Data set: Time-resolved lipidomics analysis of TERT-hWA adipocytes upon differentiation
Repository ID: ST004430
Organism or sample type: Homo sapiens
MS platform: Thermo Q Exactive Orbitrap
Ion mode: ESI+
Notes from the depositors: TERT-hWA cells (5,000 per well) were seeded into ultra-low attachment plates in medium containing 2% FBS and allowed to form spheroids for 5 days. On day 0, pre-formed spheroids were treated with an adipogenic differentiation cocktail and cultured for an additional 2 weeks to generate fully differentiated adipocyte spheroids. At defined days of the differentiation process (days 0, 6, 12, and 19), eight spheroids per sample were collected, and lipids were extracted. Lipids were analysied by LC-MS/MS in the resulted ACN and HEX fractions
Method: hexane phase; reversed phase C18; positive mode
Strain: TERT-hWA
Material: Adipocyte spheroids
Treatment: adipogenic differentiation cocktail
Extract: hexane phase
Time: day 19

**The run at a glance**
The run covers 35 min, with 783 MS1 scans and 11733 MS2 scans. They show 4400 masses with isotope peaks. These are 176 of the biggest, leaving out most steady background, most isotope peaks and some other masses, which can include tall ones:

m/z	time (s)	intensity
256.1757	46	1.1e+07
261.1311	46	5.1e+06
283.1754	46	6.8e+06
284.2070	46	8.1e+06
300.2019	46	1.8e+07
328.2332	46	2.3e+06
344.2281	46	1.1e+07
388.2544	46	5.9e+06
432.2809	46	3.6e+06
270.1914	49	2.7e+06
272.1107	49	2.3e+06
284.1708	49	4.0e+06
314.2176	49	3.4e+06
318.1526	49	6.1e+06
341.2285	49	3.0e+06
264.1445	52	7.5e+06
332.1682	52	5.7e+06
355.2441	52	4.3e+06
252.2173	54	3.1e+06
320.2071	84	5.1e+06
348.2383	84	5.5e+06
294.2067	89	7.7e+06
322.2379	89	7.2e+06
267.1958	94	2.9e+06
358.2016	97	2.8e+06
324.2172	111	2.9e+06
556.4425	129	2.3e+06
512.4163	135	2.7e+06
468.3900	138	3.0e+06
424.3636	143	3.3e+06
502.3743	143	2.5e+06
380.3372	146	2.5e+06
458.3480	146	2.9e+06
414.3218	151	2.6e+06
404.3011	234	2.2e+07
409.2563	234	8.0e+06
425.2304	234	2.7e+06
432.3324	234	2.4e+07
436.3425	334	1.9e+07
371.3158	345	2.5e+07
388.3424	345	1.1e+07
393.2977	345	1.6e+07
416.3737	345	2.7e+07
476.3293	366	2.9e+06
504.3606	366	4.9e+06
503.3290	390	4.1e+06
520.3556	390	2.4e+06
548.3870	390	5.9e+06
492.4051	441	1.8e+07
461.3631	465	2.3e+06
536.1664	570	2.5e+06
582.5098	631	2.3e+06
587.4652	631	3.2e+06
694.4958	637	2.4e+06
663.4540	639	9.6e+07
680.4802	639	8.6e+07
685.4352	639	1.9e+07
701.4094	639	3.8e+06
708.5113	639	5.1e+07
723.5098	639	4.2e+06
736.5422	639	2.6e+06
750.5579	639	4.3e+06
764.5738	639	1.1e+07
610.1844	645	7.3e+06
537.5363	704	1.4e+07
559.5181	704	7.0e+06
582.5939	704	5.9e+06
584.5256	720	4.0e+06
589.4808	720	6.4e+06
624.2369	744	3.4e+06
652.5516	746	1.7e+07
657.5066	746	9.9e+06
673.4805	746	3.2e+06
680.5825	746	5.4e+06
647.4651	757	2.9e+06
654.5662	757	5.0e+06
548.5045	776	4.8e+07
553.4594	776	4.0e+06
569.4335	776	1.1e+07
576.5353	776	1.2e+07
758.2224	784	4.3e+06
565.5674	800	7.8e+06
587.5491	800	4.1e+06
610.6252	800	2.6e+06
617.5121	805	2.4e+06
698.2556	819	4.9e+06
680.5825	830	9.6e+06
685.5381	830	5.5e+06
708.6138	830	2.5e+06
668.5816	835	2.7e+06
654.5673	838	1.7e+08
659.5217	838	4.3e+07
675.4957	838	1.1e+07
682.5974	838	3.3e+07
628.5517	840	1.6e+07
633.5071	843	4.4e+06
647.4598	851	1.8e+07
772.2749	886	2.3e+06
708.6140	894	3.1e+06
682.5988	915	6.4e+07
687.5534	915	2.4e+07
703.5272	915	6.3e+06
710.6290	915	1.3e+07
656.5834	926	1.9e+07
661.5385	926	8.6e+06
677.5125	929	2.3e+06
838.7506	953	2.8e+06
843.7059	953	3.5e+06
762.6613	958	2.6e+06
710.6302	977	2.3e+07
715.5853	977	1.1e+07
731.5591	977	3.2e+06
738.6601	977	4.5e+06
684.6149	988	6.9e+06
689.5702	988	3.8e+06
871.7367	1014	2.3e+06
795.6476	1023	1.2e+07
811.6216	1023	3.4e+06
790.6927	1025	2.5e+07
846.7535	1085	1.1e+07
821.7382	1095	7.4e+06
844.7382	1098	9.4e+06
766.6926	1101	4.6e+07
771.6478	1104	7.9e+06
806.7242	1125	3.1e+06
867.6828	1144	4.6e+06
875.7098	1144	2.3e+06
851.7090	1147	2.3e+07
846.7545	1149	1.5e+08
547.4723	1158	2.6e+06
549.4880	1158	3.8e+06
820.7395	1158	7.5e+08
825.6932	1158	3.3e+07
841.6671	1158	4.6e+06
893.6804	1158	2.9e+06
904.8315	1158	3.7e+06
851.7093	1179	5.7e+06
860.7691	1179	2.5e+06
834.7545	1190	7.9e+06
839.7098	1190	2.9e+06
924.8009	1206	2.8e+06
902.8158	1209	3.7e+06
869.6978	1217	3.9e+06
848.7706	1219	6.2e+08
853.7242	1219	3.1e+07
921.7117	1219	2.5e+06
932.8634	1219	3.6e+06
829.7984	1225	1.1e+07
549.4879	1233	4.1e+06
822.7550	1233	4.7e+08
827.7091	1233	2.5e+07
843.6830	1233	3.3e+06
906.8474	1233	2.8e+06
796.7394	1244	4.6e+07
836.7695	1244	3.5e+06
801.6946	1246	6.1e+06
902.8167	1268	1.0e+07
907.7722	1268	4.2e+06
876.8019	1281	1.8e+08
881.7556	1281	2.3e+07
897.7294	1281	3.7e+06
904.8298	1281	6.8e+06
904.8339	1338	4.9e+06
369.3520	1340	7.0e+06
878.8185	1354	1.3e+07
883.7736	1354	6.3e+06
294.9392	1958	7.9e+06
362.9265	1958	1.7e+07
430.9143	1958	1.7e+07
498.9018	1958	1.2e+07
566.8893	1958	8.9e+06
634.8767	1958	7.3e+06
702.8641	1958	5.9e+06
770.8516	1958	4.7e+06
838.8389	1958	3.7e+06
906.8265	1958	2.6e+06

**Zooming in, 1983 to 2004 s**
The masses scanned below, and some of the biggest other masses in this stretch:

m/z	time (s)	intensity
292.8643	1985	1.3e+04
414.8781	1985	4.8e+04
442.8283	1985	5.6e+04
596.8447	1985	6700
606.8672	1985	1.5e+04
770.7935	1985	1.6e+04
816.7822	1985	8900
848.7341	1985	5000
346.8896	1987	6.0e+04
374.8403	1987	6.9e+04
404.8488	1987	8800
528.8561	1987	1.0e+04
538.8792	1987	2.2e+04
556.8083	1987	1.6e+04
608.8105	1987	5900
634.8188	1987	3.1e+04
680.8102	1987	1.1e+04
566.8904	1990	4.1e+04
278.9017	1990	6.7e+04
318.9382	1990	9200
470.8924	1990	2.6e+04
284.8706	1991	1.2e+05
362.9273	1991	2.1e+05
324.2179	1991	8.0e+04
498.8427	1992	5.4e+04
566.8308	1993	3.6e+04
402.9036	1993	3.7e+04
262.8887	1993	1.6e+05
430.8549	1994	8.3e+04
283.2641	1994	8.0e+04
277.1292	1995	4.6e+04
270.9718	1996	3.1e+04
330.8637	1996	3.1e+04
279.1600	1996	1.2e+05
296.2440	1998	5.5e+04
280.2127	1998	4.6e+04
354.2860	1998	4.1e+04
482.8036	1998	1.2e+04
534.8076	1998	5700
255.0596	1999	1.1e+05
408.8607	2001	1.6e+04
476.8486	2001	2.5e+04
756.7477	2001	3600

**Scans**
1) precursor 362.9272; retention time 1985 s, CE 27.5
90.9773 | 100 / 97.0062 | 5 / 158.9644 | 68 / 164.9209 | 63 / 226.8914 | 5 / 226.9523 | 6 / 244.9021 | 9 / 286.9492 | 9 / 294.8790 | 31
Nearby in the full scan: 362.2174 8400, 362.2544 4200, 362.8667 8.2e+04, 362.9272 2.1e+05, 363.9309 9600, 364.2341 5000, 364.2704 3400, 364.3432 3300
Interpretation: Likely salt cluster ion. Estimated probability 0.80.

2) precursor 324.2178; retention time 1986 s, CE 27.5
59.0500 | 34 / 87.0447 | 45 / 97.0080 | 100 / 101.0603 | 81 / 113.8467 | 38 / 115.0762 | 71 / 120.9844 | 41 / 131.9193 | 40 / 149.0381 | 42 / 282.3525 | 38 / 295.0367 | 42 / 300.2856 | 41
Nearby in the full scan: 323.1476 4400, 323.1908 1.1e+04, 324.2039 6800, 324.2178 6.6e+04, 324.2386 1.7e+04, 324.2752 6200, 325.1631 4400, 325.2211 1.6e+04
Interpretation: Ion formula C18H30NO4+; adduct and structure open. This scan alone may not settle the call. Some main peaks are unassigned, so the spectrum may be mixed.

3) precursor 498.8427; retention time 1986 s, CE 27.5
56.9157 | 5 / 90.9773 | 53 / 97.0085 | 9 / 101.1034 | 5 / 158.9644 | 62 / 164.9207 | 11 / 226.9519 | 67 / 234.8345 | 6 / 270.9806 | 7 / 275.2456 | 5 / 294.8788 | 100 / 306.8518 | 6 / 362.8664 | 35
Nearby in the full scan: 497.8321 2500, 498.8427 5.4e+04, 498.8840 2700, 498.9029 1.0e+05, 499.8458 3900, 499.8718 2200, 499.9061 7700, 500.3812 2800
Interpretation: Likely inorganic or metal-containing ion. Estimated probability 0.80. The spectrum may be mixed.

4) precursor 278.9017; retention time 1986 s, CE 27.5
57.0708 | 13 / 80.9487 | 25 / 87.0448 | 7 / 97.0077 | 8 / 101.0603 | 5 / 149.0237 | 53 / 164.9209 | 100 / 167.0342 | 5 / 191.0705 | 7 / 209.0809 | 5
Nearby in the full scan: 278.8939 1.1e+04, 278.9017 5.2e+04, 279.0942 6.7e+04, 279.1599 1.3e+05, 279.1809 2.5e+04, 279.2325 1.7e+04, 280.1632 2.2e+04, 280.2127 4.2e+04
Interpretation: No annotation. The spectrum may be mixed.

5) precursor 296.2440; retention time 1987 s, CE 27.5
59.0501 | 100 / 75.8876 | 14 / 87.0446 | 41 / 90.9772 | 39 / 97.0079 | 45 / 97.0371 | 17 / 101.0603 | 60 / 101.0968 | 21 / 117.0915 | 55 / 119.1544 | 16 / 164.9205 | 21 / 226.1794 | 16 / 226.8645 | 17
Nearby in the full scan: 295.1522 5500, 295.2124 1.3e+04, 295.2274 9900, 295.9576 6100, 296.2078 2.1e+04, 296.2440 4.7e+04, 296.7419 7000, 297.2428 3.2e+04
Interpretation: Low-mass fragments fit 87.0446 C4H7O2+. The spectrum may be mixed.

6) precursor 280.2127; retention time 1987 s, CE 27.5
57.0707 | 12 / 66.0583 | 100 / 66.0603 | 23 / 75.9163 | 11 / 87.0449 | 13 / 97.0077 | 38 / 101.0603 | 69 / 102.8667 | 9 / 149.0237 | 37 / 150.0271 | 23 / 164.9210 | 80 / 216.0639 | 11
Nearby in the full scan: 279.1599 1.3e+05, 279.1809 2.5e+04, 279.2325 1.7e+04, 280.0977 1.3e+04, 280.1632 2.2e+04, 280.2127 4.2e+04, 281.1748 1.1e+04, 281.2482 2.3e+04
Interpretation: Low-mass fragments fit 57.0707 C4H9+. The spectrum may be mixed.

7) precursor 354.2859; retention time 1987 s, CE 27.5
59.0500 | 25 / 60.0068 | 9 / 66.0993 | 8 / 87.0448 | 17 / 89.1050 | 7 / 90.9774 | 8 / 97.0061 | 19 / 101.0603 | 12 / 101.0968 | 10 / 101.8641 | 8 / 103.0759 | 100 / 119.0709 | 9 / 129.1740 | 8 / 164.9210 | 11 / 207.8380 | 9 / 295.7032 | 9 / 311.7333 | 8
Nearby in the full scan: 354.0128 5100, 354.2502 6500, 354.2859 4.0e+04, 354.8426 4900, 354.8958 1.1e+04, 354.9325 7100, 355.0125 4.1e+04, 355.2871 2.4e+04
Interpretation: Low-mass fragments fit 119.0709 C5H11O3+, 103.0759 C5H11O2+, 101.0968 C6H13O+, 101.0603 C5H9O2+, 87.0448 C4H7O2+.

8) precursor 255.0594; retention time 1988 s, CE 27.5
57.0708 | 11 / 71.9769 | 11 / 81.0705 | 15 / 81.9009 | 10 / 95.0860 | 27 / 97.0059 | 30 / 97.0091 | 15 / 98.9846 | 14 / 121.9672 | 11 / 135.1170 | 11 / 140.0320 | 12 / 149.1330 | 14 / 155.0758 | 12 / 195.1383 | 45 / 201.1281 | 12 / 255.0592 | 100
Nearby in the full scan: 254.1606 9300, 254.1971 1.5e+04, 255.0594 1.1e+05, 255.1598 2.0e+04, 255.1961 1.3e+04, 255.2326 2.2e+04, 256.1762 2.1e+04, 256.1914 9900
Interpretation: Unknown.

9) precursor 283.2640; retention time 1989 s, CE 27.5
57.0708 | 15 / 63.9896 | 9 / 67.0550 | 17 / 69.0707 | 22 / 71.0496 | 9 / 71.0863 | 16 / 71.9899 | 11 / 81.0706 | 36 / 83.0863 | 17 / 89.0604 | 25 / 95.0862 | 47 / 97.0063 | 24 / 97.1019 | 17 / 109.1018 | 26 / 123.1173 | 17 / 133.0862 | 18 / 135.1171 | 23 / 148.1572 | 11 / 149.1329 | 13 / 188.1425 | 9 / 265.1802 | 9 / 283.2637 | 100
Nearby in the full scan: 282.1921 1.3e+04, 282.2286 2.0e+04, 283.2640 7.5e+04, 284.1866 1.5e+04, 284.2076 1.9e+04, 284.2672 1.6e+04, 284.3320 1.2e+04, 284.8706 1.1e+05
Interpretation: C18H35O2+; most likely C18H34O2 as [M+H]+. No structure assigned. Estimated probability 0.77.
Assigned peaks: m/z 57.0708 C4H9+; m/z 67.0550 C5H7+; m/z 69.0707 C5H9+; m/z 71.0496 C4H7O+; m/z 71.0863 C5H11+; m/z 81.0706 C6H9+; m/z 83.0863 C6H11+; m/z 95.0862 C7H11+; m/z 97.1019 C7H13+; m/z 109.1018 C8H13+; m/z 123.1173 C9H15+; m/z 135.1171 C10H15+; m/z 149.1329 C11H17+; m/z 283.2637 C18H35O2+ (precursor)

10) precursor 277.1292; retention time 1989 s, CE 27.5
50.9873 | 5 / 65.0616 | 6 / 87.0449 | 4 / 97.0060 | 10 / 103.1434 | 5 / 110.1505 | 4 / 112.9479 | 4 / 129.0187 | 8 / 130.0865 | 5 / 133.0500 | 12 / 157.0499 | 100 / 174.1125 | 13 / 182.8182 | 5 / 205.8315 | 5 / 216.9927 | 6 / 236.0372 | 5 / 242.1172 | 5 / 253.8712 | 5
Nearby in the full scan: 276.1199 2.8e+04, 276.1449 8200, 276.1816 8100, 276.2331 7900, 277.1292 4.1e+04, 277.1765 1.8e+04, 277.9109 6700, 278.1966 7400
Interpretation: [M+H]+ of C12H20O7, probably Triethyl citrate, CCOC(=O)CC(O)(CC(=O)OCC)C(=O)OCC. Estimated probability 0.82. Class: Carboxylic acids and derivatives. This scan alone may not settle the call. The spectrum may be mixed.
Ranked candidates for C12H20O7 [M+H]+: Triethyl citrate, CCOC(=O)CC(O)(CC(=O)OCC)C(=O)OCC, p=0.82; not listed, p=0.18
Assigned peaks: m/z 87.0449 C4H7O2+; m/z 129.0187 C5H5O4+; m/z 133.0500 C5H9O4+; m/z 157.0499 C7H9O4+

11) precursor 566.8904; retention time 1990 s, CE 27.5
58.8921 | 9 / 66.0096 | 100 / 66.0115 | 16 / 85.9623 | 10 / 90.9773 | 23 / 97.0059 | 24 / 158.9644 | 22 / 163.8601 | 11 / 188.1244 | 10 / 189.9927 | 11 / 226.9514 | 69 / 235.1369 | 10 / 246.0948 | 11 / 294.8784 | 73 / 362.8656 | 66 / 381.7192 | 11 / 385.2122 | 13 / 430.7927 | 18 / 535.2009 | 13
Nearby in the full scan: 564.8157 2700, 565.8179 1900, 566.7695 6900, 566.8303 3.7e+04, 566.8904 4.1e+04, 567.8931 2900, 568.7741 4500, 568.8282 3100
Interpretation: Likely salt cluster ion. This scan alone may not settle the call. Estimated probability 0.78. The spectrum may be mixed.

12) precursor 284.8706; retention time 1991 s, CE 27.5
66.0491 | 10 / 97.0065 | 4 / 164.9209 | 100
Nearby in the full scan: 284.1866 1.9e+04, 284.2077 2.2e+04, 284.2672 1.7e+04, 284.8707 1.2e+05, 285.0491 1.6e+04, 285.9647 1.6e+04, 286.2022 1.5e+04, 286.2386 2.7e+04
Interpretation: Likely inorganic or metal-containing ion. Estimated probability 0.80.

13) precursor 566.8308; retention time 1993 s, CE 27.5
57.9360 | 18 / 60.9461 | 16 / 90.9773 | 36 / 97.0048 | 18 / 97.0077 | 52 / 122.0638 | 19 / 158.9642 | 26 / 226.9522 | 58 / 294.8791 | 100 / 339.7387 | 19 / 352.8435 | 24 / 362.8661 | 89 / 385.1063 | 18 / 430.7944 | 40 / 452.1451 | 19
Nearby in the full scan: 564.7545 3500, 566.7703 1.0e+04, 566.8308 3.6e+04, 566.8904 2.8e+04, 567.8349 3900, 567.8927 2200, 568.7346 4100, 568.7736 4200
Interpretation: Likely inorganic or metal-containing ion. Estimated probability 0.80. The spectrum may be mixed.

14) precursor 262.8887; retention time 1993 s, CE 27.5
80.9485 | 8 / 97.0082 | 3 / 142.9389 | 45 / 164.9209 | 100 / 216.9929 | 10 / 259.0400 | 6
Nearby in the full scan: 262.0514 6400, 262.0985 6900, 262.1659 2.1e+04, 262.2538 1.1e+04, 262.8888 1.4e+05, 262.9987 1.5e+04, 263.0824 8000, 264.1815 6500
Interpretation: Likely inorganic or metal-containing ion. Estimated probability 0.80.

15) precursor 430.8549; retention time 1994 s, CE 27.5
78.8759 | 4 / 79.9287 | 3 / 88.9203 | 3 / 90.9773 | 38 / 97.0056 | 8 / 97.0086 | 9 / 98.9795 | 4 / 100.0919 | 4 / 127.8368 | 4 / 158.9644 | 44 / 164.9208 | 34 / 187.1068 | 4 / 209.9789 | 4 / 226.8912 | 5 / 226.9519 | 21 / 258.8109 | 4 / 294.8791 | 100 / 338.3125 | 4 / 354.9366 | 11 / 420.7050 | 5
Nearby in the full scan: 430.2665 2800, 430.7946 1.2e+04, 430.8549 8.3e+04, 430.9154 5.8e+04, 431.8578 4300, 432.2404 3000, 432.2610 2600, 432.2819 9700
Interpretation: Likely inorganic or metal-containing ion. Estimated probability 0.80.

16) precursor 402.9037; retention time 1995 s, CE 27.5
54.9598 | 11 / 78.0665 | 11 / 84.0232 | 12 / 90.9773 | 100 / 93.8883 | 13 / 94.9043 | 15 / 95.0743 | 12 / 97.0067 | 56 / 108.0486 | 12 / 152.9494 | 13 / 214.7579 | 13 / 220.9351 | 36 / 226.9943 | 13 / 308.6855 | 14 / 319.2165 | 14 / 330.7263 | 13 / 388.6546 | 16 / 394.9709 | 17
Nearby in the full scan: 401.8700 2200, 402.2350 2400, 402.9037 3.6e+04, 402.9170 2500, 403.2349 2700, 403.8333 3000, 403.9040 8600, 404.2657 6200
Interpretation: Likely inorganic or metal-containing ion. Estimated probability 0.65.

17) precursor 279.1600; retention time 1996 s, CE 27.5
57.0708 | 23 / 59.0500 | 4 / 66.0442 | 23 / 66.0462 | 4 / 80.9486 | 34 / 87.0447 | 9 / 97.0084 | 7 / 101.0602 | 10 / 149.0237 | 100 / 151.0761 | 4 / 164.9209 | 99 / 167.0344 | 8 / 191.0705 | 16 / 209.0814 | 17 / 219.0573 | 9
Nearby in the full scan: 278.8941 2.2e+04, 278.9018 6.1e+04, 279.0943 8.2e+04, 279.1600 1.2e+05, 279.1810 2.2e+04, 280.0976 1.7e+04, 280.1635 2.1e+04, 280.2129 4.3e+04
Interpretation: Tentative composition C16H23O4+. Estimated probability 0.66. The spectrum may be mixed.
Assigned peaks: m/z 57.0708 C4H9+; m/z 59.0500 C3H7O+; m/z 87.0447 C4H7O2+; m/z 101.0602 C5H9O2+; m/z 149.0237 C8H5O3+; m/z 167.0344 C8H7O4+; m/z 191.0705 C11H11O3+ (loss of C5H12O); m/z 209.0814 C11H13O4+ (loss of C5H10)

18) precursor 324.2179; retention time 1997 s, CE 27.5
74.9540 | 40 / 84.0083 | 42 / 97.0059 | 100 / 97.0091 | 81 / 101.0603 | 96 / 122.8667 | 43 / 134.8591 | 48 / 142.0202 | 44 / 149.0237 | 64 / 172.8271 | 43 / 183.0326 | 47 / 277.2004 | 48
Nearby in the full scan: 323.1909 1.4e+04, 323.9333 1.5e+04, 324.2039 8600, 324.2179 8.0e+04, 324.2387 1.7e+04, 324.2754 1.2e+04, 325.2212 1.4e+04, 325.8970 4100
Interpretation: Ion formula C18H30NO4+; adduct and structure open. This scan alone may not settle the call. Some main peaks are unassigned, so the spectrum may be mixed.

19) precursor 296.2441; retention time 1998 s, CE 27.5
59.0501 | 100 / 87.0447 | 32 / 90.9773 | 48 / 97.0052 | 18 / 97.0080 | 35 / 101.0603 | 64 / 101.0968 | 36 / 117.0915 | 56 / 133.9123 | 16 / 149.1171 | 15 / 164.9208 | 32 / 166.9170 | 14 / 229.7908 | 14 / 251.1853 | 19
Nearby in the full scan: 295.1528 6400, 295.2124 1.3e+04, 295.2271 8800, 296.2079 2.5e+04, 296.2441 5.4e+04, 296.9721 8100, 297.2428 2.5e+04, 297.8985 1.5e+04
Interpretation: Tentative composition C14H34NO5+. This spectrum alone may not be enough to confirm it. Estimated probability 0.74. The spectrum may be mixed.
Ranked candidates for C14H30O5 [M+NH4]+: 1-[2-[2-[2-(2-ethoxyethoxy)ethoxy]ethoxy]ethoxy]butane, CCCCOCCOCCOCCOCCOCC, p=0.31; not listed, p=0.69
Assigned peaks: m/z 59.0501 C3H7O+; m/z 87.0447 C4H7O2+; m/z 101.0603 C5H9O2+; m/z 101.0968 C6H13O+; m/z 117.0915 C6H13O2+; m/z 149.1171 C7H17O3+

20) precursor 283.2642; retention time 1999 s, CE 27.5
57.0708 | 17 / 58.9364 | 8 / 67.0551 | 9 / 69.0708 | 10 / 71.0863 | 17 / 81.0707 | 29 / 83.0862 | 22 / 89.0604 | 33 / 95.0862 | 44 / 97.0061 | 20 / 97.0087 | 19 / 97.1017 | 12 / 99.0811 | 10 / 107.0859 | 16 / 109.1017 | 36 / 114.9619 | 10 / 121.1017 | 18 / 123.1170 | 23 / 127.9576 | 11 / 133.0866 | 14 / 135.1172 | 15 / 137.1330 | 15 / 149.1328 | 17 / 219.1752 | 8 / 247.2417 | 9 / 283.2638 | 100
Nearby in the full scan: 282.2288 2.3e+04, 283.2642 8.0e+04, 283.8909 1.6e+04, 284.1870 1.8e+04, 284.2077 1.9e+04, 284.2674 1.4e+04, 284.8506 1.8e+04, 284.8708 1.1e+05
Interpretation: C18H35O2+; most likely C18H34O2 as [M+H]+. No structure assigned. Estimated probability 0.77.
Assigned peaks: m/z 57.0708 C4H9+; m/z 67.0551 C5H7+; m/z 69.0708 C5H9+; m/z 71.0863 C5H11+; m/z 81.0707 C6H9+; m/z 83.0862 C6H11+; m/z 95.0862 C7H11+; m/z 97.1017 C7H13+; m/z 99.0811 C6H11O+; m/z 107.0859 C8H11+; m/z 109.1017 C8H13+; m/z 121.1017 C9H13+; m/z 123.1170 C9H15+; m/z 135.1172 C10H15+; m/z 137.1330 C10H17+; m/z 149.1328 C11H17+; m/z 283.2638 C18H35O2+ (precursor)

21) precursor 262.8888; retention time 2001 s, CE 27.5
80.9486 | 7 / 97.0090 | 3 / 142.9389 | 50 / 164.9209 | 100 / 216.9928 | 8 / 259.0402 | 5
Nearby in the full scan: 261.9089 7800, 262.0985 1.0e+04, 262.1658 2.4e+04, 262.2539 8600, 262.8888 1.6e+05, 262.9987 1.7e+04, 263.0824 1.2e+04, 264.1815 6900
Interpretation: Likely inorganic or metal-containing ion. Estimated probability 0.80.

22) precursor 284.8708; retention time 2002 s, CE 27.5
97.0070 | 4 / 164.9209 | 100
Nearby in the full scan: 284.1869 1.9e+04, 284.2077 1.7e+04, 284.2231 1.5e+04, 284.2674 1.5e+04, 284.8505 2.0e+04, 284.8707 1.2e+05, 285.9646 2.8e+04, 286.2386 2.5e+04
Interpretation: Likely inorganic or metal-containing ion. Estimated probability 0.80.

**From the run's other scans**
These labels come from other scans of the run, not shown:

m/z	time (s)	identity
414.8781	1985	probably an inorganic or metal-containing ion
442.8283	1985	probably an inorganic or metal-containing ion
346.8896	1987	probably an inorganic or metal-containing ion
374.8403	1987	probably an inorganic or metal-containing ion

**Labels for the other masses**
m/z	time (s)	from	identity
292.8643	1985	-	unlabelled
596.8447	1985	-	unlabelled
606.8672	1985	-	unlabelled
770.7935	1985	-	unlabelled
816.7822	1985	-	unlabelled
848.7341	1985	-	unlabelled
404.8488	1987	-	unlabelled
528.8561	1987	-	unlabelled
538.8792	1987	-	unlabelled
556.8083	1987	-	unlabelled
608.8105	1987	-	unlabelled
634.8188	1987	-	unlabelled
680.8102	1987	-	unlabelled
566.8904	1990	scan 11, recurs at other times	probably a salt cluster ion (perhaps background, or a peak's tail)
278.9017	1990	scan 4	unlabelled
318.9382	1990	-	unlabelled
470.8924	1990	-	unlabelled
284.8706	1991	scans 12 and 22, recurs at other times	probably an inorganic or metal-containing ion (perhaps background, or a peak's tail)
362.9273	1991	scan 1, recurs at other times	probably a salt cluster ion (perhaps background, or a peak's tail)
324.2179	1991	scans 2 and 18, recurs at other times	probably C18H30NO4+ (the spectrum may be mixed) (perhaps background, or a peak's tail)
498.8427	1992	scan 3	probably an inorganic or metal-containing ion
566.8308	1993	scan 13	probably an inorganic or metal-containing ion
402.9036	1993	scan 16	probably an inorganic or metal-containing ion
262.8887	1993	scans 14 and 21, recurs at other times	probably an inorganic or metal-containing ion (perhaps background, or a peak's tail)
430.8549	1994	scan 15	probably an inorganic or metal-containing ion
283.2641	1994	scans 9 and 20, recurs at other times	probably C18H34O2 [M+H]+ (perhaps background, or a peak's tail)
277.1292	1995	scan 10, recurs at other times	likely Triethyl citrate, C12H20O7 [M+H]+ (the spectrum may be mixed), usually a lab contaminant (perhaps background, or a peak's tail)
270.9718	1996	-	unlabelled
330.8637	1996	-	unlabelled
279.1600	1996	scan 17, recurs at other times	tentatively C16H23O4+ (the spectrum may be mixed) (perhaps background, or a peak's tail)
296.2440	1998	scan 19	tentatively C14H34NO5+ (the spectrum may be mixed)
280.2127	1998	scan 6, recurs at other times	unlabelled (perhaps background, or a peak's tail)
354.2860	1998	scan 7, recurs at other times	unlabelled (perhaps background, or a peak's tail)
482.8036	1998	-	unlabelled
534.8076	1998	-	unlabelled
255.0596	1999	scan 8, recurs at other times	unlabelled (perhaps background, or a peak's tail)
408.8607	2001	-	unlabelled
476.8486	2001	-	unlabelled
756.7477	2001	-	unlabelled